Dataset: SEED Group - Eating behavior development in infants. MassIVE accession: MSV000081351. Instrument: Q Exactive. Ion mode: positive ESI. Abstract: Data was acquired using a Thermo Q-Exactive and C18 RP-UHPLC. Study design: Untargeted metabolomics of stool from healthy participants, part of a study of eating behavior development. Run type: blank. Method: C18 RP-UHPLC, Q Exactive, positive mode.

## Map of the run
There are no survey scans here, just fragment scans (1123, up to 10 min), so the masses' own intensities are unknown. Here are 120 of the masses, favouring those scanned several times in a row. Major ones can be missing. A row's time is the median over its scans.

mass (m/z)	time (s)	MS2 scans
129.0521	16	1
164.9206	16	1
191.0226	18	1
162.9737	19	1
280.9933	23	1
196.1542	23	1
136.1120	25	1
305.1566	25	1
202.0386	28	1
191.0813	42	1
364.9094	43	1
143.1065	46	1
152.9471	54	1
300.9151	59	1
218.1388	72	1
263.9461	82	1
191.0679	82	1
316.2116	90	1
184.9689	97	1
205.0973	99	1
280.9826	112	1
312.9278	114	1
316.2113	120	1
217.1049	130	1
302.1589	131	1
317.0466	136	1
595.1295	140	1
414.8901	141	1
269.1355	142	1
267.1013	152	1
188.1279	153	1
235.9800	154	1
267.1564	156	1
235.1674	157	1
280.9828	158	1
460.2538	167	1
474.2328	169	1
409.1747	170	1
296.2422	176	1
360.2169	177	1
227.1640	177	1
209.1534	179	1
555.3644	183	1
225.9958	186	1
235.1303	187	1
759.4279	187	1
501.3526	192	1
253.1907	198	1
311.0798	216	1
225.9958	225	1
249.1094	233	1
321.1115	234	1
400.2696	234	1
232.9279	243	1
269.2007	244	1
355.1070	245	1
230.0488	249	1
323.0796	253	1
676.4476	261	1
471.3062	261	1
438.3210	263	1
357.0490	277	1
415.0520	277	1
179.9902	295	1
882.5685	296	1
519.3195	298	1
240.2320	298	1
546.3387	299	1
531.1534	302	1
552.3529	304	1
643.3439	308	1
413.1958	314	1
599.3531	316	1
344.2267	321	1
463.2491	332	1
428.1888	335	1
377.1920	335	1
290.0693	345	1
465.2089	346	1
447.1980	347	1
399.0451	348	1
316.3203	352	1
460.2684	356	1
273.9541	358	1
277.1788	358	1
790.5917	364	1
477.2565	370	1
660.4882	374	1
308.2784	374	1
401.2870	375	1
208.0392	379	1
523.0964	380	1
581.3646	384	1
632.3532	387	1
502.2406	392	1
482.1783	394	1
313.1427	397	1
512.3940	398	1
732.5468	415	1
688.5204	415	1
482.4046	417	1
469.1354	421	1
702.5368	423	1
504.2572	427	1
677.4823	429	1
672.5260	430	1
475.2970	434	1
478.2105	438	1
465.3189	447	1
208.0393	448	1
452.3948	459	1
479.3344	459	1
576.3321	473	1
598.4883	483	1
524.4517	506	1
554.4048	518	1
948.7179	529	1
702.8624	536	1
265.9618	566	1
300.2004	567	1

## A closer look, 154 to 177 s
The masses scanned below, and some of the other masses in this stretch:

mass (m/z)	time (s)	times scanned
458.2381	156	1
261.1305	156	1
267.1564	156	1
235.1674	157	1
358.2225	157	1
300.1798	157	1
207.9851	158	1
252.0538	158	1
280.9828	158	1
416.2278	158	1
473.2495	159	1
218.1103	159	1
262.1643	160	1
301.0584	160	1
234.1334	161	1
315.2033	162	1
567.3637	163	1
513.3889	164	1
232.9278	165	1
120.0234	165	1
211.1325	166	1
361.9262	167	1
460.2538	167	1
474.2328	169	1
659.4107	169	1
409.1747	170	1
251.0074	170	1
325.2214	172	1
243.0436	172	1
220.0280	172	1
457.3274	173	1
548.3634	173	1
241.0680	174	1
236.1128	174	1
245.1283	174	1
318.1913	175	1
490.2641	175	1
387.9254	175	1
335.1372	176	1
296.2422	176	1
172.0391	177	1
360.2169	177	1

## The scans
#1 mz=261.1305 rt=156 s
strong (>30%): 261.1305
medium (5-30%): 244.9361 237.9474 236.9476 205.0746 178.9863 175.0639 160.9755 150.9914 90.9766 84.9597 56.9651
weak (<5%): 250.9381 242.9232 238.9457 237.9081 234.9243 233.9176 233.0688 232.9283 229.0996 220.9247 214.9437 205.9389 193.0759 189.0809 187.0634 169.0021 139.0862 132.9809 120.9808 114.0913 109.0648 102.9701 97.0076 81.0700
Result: Composition C10H22NaO6+; not identified further. This ion alone may not settle the call.

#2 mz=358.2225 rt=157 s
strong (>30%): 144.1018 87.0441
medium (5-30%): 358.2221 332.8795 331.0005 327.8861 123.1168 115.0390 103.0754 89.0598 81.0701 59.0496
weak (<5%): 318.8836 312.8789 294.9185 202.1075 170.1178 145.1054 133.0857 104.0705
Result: Composition C18H32NO6+; not identified further.

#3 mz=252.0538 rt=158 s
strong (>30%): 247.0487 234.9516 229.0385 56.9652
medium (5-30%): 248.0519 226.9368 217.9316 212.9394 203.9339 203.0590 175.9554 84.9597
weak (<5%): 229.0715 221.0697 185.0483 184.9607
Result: Probably not a sample metabolite as such: calcium adduct ion, CaC10H14NO4+.

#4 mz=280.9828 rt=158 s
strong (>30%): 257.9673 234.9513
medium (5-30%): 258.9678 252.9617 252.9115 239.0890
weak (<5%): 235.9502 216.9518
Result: Reads as inorganic or metal-containing ion.

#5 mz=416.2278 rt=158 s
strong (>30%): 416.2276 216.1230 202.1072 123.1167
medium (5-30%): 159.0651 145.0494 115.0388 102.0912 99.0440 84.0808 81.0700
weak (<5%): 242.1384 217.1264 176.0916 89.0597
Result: C20H34NO8+; most likely C20H33NO8 as [M+H]+. No structure assigned.

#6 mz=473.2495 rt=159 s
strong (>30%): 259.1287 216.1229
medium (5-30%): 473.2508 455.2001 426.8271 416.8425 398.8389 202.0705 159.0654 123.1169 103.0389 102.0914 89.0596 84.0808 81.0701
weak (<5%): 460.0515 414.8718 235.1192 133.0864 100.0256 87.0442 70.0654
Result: Formula candidates: C22H37N2O9+ 0.46. Fragments with one fitting formula: 159.0654 C7H11O4+, 123.1169 C9H15+, 103.0389 C4H7O3+, 102.0914 C5H12NO+, 81.0701 C6H9+.

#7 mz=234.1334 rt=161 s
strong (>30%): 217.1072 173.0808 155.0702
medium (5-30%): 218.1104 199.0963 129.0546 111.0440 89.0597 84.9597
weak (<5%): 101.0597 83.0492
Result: Composition C10H20NO5+; not identified further.

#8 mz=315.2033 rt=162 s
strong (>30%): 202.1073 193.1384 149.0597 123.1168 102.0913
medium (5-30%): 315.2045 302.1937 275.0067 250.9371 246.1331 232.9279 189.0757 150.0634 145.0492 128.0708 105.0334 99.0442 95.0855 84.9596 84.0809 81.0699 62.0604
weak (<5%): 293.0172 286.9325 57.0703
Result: Fragments with one fitting formula: 123.1168 C9H15+, 102.0913 C5H12NO+, 84.0809 C5H10N+, 81.0699 C6H9+, 62.0604 C2H8NO+.

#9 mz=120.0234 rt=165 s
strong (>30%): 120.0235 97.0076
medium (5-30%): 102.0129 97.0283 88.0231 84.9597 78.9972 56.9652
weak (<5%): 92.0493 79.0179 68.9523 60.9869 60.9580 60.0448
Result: No confident match or formula.

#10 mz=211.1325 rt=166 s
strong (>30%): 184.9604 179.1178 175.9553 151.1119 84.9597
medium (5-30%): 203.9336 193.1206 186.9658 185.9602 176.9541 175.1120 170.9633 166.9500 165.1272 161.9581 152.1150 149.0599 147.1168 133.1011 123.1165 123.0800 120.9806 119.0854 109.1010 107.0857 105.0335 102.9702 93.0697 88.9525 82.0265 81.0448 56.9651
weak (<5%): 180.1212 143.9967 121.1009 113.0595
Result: Composition C12H19O3+; not identified further. A better scan would help confirm this. Much of the strong signal is not assigned to this ion.

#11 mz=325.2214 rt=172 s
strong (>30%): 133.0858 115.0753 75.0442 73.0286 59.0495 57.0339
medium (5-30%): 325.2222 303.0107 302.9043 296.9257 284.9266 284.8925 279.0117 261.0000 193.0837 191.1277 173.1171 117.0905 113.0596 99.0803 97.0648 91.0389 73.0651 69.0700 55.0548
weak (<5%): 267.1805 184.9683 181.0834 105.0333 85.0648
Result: C15H33O7+; most likely C15H32O7 as [M+H]+. No structure assigned.
Structure candidates for C15H32O7 [M+H]+, most likely first: CC(O)COCC(COCC(C)OCC(C)O)OCC(C)O 0.12 | CC(O)COC(C)COCC(O)COC(C)COC(C)CO 0.05 | none of these 0.83

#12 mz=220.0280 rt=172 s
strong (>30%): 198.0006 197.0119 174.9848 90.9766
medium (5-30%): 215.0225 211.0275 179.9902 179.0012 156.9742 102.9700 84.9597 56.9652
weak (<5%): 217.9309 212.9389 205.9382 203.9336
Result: Reads as inorganic or metal-containing ion.

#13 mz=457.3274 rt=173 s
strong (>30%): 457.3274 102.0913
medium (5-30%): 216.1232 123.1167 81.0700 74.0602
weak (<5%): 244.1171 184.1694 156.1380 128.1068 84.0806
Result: Ion formula probably C24H45N2O6+.

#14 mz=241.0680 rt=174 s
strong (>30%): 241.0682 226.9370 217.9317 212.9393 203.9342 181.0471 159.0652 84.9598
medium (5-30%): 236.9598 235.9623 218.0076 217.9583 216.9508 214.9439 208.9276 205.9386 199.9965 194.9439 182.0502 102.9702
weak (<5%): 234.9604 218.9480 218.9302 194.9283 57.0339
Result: [M+Na]+ of C9H14O6; best candidate, uncertain: triacetin, CC(=O)OCC(COC(C)=O)OC(C)=O. Much of the strong signal is not assigned to this ion.

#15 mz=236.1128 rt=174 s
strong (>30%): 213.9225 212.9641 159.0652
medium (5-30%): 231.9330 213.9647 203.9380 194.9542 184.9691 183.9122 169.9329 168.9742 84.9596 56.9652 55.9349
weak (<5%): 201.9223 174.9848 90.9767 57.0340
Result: Comes out with scan 14, and the two masses fit one molecule, C9H14O6, as [M+Na]+ there and [M+NH4]+ here. So this ion is probably C9H18NO6+.

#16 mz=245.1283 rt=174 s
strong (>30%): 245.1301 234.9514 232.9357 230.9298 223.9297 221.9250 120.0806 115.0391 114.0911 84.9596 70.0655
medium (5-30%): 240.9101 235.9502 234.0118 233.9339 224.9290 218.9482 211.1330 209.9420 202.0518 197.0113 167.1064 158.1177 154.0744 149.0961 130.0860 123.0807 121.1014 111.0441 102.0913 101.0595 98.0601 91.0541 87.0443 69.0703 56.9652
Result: Fragments with one fitting formula: 123.0807 C8H11O+, 121.1014 C9H13+, 120.0806 C8H10N+, 111.0441 C6H7O2+, 70.0655 C4H8N+. Often a marker: 120.0806 (phenylalanine immonium), 70.0655 (proline immonium); isomers are possible.

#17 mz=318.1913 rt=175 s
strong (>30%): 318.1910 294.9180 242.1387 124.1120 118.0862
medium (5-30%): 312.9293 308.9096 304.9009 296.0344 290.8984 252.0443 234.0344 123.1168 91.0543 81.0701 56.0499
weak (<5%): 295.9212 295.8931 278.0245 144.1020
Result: Ion formula probably C15H28NO6+.

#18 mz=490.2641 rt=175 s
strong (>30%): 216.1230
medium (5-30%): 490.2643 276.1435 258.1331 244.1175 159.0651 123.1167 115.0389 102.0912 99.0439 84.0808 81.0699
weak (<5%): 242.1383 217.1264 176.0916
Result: Formula candidates: C23H40NO10+ 0.88. Fragments with one fitting formula: 123.1167 C9H15+, 115.0389 C5H7O3+, 102.0912 C5H12NO+, 84.0808 C5H10N+, 81.0699 C6H9+.

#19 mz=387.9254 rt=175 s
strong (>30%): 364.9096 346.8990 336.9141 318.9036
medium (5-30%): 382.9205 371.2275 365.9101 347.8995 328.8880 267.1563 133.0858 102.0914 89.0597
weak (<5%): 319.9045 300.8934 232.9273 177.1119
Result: Reads as inorganic or metal-containing ion.

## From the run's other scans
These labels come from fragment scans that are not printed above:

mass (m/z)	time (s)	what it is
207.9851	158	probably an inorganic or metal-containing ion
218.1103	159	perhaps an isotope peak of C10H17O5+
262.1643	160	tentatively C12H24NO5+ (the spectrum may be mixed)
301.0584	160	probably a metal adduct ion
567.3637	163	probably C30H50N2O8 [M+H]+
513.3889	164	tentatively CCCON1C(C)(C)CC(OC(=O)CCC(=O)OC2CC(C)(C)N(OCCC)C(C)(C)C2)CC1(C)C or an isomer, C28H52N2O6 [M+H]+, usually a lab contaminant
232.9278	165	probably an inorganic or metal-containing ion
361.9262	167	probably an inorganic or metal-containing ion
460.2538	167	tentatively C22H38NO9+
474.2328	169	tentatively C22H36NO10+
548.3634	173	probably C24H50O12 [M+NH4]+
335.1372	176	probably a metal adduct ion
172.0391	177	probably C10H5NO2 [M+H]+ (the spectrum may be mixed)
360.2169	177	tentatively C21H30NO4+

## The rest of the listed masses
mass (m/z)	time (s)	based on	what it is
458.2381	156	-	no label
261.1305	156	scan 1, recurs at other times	probably C10H22NaO6+ (perhaps background, or a peak's tail)
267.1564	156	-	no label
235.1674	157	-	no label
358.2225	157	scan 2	C18H32NO6+
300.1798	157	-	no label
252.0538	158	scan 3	probably a calcium adduct ion
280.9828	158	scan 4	probably an inorganic or metal-containing ion
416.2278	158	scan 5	probably C20H33NO8 [M+H]+
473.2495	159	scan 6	no label
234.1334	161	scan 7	C10H20NO5+
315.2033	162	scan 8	no label
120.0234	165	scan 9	no label
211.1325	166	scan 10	probably C12H19O3+ (the spectrum may be mixed)
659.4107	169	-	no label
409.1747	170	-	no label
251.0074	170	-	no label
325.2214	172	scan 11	probably C15H32O7 [M+H]+
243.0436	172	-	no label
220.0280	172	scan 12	probably an inorganic or metal-containing ion
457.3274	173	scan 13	tentatively C24H45N2O6+
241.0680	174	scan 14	tentatively triacetin, C9H14O6 [M+Na]+ (the spectrum may be mixed)
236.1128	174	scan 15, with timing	probably [M+NH4]+ of the molecule that gives 241.0680 (tentatively triacetin)
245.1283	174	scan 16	no label
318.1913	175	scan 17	tentatively C15H28NO6+
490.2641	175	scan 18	no label
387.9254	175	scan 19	probably an inorganic or metal-containing ion
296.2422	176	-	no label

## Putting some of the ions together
- At 174 s, 2 masses probably come from one molecule, tentatively triacetin (C9H14O6): 241.0680 [M+Na]+ and 236.1128 [M+NH4]+.